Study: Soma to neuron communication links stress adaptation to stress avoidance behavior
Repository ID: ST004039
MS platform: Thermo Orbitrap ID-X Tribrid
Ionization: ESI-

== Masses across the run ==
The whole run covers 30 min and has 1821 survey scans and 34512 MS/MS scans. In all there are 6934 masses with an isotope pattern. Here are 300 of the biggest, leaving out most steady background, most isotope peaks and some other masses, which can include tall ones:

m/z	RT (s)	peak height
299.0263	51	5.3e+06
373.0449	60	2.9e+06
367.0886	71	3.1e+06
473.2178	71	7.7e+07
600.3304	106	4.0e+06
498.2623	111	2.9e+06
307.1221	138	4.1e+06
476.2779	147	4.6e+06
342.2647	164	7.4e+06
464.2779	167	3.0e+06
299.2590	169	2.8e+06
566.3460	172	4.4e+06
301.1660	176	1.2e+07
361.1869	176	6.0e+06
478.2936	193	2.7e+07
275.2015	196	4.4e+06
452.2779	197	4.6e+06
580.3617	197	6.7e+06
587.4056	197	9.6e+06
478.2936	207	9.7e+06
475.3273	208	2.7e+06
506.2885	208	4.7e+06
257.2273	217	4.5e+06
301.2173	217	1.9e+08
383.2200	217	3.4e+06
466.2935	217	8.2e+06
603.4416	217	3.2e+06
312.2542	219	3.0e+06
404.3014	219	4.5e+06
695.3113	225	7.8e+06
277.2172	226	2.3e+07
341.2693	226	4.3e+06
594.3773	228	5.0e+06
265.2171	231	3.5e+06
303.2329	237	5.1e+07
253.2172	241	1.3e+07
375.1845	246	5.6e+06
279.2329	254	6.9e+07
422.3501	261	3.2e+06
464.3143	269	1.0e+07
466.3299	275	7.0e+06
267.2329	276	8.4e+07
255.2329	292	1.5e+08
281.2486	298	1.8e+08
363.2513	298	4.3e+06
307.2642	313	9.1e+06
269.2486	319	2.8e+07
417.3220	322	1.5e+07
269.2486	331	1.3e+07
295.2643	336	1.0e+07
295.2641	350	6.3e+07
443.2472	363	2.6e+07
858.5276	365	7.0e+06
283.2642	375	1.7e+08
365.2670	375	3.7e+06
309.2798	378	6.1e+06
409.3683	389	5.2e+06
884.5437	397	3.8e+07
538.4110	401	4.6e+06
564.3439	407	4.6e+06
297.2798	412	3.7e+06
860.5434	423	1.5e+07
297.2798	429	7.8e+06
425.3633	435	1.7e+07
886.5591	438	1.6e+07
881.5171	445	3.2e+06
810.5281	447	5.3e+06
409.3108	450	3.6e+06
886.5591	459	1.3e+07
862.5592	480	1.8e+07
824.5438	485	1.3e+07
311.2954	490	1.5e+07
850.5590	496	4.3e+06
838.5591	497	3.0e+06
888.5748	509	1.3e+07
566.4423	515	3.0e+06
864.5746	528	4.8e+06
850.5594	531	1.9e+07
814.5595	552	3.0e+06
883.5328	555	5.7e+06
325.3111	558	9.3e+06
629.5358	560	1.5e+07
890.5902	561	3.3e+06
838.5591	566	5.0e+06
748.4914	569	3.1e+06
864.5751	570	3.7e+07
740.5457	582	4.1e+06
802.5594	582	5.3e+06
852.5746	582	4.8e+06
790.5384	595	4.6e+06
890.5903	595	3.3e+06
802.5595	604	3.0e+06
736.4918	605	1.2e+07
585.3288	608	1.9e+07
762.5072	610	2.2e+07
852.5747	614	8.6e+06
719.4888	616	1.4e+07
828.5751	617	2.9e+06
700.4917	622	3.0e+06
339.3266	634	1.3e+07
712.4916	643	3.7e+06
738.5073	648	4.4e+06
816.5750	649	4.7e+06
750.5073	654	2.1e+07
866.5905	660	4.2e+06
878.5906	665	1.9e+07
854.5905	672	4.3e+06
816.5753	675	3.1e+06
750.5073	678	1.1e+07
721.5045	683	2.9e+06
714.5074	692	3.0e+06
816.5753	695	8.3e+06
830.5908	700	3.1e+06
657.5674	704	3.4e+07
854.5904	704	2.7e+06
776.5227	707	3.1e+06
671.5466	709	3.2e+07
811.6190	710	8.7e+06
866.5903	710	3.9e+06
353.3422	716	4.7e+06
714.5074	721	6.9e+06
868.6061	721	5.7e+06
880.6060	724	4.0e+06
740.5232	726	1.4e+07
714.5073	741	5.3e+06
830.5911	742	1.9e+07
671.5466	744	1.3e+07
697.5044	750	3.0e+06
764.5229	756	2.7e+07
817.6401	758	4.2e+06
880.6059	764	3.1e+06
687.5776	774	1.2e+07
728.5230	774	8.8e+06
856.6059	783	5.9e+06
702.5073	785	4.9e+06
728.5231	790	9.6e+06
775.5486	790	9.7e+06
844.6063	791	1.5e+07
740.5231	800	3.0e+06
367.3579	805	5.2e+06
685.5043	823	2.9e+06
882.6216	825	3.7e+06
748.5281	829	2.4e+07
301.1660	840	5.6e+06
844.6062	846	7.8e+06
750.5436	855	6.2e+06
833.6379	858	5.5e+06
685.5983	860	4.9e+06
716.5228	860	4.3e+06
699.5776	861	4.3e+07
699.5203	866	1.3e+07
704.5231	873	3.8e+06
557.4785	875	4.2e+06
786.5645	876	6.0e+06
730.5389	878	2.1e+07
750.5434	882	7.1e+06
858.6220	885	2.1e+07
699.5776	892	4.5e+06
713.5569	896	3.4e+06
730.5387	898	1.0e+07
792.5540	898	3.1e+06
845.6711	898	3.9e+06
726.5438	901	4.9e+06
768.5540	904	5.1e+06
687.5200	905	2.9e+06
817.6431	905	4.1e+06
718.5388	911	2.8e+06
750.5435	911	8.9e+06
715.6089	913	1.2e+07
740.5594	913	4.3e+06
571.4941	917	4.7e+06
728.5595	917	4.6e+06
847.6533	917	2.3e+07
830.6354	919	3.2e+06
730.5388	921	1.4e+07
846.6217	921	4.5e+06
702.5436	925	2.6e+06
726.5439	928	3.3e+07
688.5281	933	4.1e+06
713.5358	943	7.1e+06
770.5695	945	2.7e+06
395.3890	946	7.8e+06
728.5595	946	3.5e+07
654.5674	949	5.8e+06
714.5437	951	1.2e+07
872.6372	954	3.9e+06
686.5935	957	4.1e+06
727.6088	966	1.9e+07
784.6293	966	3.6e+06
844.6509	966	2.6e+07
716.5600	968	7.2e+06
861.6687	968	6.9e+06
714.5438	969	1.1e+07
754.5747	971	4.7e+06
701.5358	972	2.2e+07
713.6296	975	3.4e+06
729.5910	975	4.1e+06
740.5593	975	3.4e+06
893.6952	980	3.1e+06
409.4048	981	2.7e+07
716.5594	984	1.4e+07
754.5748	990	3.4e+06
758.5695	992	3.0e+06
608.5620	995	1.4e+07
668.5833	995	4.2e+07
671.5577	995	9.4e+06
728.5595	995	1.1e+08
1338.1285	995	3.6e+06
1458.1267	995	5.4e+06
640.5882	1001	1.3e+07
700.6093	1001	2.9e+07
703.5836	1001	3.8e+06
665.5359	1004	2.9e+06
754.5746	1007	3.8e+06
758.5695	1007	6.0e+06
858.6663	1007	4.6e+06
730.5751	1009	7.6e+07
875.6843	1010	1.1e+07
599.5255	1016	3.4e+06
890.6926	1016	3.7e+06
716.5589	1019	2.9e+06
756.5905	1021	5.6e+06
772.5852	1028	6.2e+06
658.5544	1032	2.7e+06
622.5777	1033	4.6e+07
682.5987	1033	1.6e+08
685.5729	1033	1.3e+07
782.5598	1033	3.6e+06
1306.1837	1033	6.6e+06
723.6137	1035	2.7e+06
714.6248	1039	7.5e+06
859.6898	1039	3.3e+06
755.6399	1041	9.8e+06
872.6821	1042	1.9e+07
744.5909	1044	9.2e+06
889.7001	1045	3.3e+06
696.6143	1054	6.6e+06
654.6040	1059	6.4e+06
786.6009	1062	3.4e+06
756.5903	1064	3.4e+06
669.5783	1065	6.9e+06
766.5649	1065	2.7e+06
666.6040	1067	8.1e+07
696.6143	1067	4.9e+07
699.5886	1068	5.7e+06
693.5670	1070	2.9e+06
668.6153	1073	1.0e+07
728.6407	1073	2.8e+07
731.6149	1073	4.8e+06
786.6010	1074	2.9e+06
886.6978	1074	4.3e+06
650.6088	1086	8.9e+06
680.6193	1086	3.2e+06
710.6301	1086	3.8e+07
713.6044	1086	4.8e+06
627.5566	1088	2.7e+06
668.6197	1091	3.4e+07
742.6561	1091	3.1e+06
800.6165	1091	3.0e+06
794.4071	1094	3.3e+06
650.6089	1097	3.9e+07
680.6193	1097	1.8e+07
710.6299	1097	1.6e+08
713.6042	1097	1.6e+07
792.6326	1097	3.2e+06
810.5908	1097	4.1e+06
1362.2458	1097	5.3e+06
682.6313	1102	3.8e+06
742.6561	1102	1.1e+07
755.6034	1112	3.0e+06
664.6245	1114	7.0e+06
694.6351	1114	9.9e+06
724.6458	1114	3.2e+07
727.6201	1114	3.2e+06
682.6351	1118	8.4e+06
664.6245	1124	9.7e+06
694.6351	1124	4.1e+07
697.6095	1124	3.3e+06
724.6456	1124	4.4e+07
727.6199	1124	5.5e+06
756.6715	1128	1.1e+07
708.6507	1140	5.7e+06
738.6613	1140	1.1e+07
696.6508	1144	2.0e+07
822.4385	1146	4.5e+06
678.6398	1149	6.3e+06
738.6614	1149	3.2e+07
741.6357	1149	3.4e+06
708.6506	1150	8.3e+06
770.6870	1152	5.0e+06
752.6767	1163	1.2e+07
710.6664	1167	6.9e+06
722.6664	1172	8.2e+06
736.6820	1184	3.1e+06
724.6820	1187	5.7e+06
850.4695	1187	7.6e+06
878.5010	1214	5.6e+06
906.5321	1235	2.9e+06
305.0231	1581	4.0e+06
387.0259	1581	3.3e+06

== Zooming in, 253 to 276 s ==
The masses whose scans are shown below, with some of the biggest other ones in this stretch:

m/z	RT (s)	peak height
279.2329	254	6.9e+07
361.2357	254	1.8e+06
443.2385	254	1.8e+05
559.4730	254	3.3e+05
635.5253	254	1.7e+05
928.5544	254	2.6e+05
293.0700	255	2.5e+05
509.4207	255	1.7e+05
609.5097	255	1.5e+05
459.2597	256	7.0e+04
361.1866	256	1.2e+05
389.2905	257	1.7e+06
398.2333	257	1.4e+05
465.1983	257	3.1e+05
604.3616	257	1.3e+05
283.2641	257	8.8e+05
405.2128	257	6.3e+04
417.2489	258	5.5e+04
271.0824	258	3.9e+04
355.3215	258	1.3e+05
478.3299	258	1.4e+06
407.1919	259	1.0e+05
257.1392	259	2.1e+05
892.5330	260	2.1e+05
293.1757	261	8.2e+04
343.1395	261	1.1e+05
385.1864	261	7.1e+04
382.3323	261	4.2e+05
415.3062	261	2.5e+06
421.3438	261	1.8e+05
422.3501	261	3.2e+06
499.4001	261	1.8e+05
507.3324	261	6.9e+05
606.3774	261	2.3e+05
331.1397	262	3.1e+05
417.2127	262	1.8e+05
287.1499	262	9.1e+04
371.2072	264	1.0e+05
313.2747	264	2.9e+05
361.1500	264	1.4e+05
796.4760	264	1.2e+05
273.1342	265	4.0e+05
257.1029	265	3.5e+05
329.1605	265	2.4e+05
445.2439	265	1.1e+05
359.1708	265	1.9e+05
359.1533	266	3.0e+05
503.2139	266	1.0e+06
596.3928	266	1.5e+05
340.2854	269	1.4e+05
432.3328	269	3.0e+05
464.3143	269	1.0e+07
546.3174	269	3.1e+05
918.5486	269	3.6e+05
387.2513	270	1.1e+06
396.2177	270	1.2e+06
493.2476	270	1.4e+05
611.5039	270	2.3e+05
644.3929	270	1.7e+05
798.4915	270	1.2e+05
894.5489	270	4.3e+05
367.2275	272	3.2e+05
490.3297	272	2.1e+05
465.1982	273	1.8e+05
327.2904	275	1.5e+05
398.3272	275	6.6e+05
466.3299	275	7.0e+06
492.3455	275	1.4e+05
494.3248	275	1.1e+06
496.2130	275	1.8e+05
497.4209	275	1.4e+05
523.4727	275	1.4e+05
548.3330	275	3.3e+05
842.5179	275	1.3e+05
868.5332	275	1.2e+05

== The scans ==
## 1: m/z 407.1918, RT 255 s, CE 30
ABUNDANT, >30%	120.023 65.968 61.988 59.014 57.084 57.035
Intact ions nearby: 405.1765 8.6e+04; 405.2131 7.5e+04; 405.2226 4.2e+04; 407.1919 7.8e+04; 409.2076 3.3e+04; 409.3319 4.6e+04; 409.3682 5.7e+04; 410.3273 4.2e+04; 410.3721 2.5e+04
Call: Tentative composition C18H31O10-. Much of the strong signal is not assigned to this ion.

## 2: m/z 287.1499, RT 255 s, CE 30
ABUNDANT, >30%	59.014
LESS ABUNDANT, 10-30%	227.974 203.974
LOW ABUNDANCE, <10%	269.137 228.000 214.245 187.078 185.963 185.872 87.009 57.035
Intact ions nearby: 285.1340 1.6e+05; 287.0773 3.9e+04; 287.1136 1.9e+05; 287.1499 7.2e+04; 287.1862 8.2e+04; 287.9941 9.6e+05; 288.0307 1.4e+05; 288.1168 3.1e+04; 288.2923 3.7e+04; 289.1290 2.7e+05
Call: Tentative composition C14H23O6-. The spectrum may be mixed.
Fragment ions:
  87.009: C3H3O3-
  59.014: C2H3O2-
  57.035: C3H5O-

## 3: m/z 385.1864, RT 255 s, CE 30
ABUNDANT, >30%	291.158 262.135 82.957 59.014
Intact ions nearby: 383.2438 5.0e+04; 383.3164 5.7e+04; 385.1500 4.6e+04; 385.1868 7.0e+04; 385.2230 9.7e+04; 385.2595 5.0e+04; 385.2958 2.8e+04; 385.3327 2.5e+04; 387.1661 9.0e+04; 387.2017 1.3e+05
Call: The ion is C19H29O8-. A better scan would help confirm this. The spectrum may be mixed.

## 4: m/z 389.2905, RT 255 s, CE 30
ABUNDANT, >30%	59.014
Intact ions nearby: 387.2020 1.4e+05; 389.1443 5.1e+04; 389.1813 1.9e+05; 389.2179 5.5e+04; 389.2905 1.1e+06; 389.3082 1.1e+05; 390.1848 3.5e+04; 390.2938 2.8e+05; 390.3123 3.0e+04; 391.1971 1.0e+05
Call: The ion is C21H41O6-. A better scan would help confirm this.
Fragment ions:
  59.014: C2H3O2-

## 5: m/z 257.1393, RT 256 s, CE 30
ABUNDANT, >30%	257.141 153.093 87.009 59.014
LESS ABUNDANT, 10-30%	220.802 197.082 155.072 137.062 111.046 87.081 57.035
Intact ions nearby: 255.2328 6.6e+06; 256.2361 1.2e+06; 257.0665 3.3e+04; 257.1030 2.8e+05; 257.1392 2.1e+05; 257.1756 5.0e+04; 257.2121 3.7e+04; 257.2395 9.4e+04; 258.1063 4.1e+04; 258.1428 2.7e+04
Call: Tentative composition C13H21O5-. The spectrum may be mixed.
Fragment ions:
  257.141: precursor
  197.082: C10H13O4-
  155.072: C8H11O3-
  153.093: C9H13O2-
  111.046: C6H7O2-
  87.081: C5H11O-
  87.009: C3H3O3-
  59.014: C2H3O2-
  57.035: C3H5O-
Possible structures for C13H22O5 [M-H]- (probability):
  7-methyl-4-oxo-6-propan-2-yloxycarbonyloctanoic acid, CC(C)OC(=O)C(CC(=O)CCC(=O)O)C(C)C (8%)
  CC(C)OCC(O)CC1(C(=O)O)CC2CCC1O2 (4%)
  none of these (88%)

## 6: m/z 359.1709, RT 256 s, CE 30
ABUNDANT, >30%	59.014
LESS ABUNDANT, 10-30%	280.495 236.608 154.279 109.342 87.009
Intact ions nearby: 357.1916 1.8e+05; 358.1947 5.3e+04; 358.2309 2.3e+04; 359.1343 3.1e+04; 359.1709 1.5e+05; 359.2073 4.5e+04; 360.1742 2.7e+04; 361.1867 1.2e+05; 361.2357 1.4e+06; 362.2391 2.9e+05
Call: The ion is C17H27O8-.
Fragment ions:
  87.009: C3H3O3-
  59.014: C2H3O2-

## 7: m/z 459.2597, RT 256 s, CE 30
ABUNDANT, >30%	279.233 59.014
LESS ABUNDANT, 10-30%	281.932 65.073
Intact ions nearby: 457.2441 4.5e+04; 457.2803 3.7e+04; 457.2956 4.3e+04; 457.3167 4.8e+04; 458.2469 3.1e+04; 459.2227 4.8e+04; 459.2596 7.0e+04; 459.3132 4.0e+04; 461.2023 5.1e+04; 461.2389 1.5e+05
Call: Tentative composition C23H39O9-. Another ion of the same compound would help confirm this. The spectrum may be mixed.
Fragment ions:
  279.233: C18H31O2-
  59.014: C2H3O2-

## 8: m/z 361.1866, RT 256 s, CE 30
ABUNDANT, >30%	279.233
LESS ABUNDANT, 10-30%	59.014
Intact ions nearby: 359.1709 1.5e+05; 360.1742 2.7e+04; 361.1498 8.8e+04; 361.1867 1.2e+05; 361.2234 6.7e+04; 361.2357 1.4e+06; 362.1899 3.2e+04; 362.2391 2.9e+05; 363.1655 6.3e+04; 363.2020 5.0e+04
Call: The ion is C17H29O8-. A better scan would help confirm this. Much of the strong signal is not assigned to this ion. The spectrum may be mixed.

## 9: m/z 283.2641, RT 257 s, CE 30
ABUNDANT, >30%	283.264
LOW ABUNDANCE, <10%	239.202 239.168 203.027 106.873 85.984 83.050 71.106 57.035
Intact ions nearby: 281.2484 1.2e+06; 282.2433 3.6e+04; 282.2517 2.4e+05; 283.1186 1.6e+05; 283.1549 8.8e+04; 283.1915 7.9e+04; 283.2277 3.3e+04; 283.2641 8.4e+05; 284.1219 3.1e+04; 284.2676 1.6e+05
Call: Tentative composition C18H35O2-.

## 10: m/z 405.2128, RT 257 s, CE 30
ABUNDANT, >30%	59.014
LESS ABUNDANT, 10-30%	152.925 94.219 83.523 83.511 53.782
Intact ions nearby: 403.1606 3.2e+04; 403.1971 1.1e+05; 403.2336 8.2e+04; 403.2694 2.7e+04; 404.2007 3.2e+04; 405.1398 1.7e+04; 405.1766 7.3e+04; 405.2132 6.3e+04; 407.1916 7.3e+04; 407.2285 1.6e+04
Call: Tentative composition C19H33O9-. A better scan would help confirm this. The spectrum may be mixed.

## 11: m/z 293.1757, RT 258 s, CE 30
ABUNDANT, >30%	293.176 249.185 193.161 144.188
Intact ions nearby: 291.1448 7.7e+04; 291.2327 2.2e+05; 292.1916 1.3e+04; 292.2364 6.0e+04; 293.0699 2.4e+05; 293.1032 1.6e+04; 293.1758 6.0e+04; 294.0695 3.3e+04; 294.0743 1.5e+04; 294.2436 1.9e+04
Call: C17H25O4-; most likely C17H26O4 as [M-H]-. No structure assigned. The spectrum may be mixed.
Fragment ions:
  293.176: precursor
  249.185: C16H25O2-
  193.161: C13H21O-
Possible structures for C17H26O4 [M-H]- (probability):
  CC(C(=O)O)C(=O)OC1(C(C)C)C2CC3CC(C2)CC1C3 (9%)
  CC(C(=O)O)C(=O)OC1(C(C)C)CC2CC1C1CCCC21 (3%)
  none of these (88%)

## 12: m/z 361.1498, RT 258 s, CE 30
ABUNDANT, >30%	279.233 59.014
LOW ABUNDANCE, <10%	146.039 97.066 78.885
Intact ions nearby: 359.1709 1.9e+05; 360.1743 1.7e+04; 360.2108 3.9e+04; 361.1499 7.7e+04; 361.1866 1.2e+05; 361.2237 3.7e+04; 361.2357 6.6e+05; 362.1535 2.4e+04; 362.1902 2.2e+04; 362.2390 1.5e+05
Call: Tentative composition C16H25O9-. A better scan would help confirm this. Much of the strong signal is not assigned to this ion. The spectrum may be mixed.

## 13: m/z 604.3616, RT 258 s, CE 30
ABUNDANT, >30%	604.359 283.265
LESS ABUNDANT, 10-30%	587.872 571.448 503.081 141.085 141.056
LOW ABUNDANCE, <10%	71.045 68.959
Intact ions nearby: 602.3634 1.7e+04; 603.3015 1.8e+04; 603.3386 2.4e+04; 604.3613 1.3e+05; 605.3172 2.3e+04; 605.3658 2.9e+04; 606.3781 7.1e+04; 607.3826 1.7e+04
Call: Tentative composition C30H55NO9P-.
Fragment ions:
  604.359: precursor
  283.265: C18H35O2-
  141.056: C7H9O3-

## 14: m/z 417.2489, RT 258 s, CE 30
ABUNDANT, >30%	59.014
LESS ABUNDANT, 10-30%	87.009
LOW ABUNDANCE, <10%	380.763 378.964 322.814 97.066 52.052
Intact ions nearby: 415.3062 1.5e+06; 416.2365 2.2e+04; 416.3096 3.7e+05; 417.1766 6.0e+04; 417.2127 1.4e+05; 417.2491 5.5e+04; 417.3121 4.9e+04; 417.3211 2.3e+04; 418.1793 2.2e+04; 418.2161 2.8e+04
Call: Tentative composition C21H37O8-. The spectrum may be mixed.
Fragment ions:
  97.066: C6H9O-
  87.009: C3H3O3-
  59.014: C2H3O2-

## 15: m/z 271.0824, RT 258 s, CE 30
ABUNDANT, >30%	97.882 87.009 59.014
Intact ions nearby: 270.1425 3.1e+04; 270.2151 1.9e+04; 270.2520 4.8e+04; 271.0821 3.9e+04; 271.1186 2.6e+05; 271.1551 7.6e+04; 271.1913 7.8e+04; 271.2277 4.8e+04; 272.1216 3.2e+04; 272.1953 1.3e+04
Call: Tentative composition C12H15O7-. The spectrum may be mixed.
Fragment ions:
  87.009: C3H3O3-
  59.014: C2H3O2-

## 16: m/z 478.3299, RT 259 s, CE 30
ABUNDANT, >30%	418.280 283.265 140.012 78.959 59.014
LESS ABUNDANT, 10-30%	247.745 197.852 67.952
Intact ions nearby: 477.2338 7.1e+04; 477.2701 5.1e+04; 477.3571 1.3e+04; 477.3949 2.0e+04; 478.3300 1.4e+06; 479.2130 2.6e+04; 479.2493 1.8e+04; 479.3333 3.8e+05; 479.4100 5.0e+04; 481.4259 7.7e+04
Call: Tentatively the lipid LPE O-19:1 (C24H50NO6P, [M-H]-).
Fragment ions:
  283.265: C18H35O2-
  140.012: C2H7NO4P-
  78.959: O3P-
  59.014: C2H3O2-

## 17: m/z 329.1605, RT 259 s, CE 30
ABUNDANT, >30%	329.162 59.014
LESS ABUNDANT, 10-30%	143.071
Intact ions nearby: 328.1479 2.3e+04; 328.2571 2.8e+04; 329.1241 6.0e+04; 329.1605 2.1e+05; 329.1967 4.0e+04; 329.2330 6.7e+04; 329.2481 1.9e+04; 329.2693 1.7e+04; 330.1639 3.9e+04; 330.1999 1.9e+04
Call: Tentative composition C16H25O7-. A better scan would help confirm this.
Fragment ions:
  329.162: precursor
  143.071: C7H11O3-
  59.014: C2H3O2-

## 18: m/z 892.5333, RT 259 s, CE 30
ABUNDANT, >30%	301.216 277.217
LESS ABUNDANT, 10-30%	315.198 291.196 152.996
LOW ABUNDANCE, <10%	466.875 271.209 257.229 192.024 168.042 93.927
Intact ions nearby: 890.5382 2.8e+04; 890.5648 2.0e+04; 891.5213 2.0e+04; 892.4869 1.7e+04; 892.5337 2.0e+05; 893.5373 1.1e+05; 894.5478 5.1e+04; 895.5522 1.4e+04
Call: C48H79NO12P-; most likely C48H80NO12P as [M-H]-. No structure assigned.
Fragment ions:
  315.198: C20H27O3-
  301.216: C20H29O2-
  291.196: C18H27O3-
  277.217: C18H29O2-
  168.042: C4H11NO4P-
  152.996: C3H6O5P-

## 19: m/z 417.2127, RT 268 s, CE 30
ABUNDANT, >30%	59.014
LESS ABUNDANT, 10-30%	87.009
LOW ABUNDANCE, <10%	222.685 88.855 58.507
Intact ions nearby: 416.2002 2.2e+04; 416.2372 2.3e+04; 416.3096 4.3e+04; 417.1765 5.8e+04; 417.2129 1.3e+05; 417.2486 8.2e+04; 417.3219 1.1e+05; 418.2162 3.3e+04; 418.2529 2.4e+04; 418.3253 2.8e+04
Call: The ion is C20H33O9-. The spectrum may be mixed.
Fragment ions:
  87.009: C3H3O3-
  59.014: C2H3O2-

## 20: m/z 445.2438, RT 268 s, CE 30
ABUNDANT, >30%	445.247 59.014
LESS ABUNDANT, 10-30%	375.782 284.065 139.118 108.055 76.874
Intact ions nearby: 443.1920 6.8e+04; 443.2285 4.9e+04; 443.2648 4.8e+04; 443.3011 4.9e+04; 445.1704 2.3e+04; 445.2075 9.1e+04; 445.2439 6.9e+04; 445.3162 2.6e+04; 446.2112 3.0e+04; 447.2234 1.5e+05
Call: Tentative composition C22H37O9-. A better scan would help confirm this. The spectrum may be mixed.

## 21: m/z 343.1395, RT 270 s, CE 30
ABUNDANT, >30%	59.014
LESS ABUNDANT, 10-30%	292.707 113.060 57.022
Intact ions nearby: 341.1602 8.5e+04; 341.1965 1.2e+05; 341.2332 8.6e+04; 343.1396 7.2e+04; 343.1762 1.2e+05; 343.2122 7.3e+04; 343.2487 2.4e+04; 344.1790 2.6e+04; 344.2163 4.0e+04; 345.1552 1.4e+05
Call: The ion is C16H23O8-.
Fragment ions:
  113.060: C6H9O2-
  59.014: C2H3O2-

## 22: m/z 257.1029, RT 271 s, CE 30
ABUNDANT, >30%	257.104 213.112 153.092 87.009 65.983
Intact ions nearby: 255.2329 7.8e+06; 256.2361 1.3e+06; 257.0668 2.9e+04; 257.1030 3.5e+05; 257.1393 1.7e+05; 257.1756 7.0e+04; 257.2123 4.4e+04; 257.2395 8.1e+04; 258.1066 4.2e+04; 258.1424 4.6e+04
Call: The ion is C12H17O6-.
Fragment ions:
  257.104: precursor
  213.112: C11H17O4-
  153.092: C9H13O2-
  87.009: C3H3O3-

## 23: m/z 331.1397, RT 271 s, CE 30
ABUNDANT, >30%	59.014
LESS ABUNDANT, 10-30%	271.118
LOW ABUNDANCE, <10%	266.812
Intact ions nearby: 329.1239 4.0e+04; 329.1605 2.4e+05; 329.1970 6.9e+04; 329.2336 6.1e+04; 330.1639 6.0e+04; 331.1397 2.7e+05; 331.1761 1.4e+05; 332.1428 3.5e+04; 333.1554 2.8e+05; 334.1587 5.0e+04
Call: The ion is C15H23O8-.
Fragment ions:
  271.118: C13H19O6-
  59.014: C2H3O2-

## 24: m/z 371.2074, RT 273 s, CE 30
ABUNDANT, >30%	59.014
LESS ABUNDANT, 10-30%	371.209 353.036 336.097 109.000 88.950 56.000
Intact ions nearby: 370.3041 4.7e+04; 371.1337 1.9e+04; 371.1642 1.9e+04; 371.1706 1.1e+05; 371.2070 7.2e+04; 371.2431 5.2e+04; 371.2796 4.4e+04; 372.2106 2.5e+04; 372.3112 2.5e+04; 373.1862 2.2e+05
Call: The ion is C19H31O7-. A better scan would help confirm this. The spectrum may be mixed.

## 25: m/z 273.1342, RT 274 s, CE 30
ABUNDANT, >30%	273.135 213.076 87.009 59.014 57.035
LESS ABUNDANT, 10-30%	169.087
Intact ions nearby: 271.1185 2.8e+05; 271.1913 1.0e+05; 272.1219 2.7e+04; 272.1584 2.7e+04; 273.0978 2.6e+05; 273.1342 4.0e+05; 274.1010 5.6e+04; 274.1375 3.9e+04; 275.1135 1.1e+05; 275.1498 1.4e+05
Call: The ion is C13H21O6-.
Fragment ions:
  273.135: precursor
  213.076: C10H13O5-
  169.087: C9H13O3-
  87.009: C3H3O3-
  59.014: C2H3O2-
  57.035: C3H5O-

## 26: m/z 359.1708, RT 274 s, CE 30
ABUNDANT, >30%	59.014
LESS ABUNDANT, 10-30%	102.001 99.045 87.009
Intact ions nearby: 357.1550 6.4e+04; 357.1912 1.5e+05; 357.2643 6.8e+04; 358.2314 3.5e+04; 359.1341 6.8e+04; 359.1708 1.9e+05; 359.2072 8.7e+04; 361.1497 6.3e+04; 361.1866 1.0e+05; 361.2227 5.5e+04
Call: The ion is C17H27O8-.
Fragment ions:
  99.045: C5H7O2-
  87.009: C3H3O3-
  59.014: C2H3O2-

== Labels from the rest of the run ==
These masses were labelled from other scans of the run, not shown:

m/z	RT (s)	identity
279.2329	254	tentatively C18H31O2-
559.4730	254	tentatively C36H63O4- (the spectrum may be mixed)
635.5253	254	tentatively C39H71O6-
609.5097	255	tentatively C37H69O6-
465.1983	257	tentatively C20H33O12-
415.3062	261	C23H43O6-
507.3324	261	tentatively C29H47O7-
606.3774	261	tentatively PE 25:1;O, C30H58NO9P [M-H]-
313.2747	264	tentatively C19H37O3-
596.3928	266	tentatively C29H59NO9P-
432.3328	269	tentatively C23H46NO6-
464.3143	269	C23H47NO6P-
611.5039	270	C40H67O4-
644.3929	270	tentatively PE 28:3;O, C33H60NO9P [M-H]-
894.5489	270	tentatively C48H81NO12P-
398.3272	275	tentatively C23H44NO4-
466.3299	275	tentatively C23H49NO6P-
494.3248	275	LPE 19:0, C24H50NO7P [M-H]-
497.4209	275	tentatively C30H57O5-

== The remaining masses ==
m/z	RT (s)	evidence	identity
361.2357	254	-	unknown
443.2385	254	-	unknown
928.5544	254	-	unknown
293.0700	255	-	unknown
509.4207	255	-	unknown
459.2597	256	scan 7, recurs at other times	tentatively C23H39O9- (the spectrum may be mixed) (perhaps background, or a peak's tail)
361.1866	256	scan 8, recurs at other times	probably C17H29O8- (the spectrum may be mixed) (perhaps background, or a peak's tail)
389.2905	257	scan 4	probably C21H41O6-
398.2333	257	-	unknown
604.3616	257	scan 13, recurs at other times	tentatively C30H55NO9P- (perhaps background, or a peak's tail)
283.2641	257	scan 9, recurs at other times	tentatively C18H35O2- (perhaps background, or a peak's tail)
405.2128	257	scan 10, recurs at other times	tentatively C19H33O9- (the spectrum may be mixed) (perhaps background, or a peak's tail)
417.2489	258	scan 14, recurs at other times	tentatively C21H37O8- (the spectrum may be mixed) (perhaps background, or a peak's tail)
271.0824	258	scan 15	tentatively C12H15O7- (the spectrum may be mixed)
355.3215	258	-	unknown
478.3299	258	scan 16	tentatively LPE O-19:1, C24H50NO6P [M-H]-
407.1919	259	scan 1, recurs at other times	tentatively C18H31O10- (the spectrum may be mixed) (perhaps background, or a peak's tail)
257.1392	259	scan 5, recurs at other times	tentatively C13H21O5- (the spectrum may be mixed) (perhaps background, or a peak's tail)
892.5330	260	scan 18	probably C48H80NO12P [M-H]-
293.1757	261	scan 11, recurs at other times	probably C17H26O4 [M-H]- (the spectrum may be mixed) (perhaps background, or a peak's tail)
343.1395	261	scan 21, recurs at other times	C16H23O8- (perhaps background, or a peak's tail)
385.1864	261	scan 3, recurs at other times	probably C19H29O8- (the spectrum may be mixed) (perhaps background, or a peak's tail)
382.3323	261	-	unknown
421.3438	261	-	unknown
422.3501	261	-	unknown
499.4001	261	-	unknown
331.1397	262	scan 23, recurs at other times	C15H23O8- (perhaps background, or a peak's tail)
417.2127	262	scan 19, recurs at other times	C20H33O9- (the spectrum may be mixed) (perhaps background, or a peak's tail)
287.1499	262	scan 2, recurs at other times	tentatively C14H23O6- (the spectrum may be mixed) (perhaps background, or a peak's tail)
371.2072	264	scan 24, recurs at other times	probably C19H31O7- (the spectrum may be mixed) (perhaps background, or a peak's tail)
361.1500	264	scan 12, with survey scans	probably an isotope peak of 359.1533, and not the ion that its scan alone suggests
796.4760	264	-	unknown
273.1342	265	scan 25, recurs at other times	C13H21O6- (perhaps background, or a peak's tail)
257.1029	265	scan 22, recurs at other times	C12H17O6- (perhaps background, or a peak's tail)
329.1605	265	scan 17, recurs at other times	tentatively C16H25O7- (perhaps background, or a peak's tail)
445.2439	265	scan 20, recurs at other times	tentatively C22H37O9- (the spectrum may be mixed) (perhaps background, or a peak's tail)
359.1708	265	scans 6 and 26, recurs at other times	C17H27O8- (perhaps background, or a peak's tail)
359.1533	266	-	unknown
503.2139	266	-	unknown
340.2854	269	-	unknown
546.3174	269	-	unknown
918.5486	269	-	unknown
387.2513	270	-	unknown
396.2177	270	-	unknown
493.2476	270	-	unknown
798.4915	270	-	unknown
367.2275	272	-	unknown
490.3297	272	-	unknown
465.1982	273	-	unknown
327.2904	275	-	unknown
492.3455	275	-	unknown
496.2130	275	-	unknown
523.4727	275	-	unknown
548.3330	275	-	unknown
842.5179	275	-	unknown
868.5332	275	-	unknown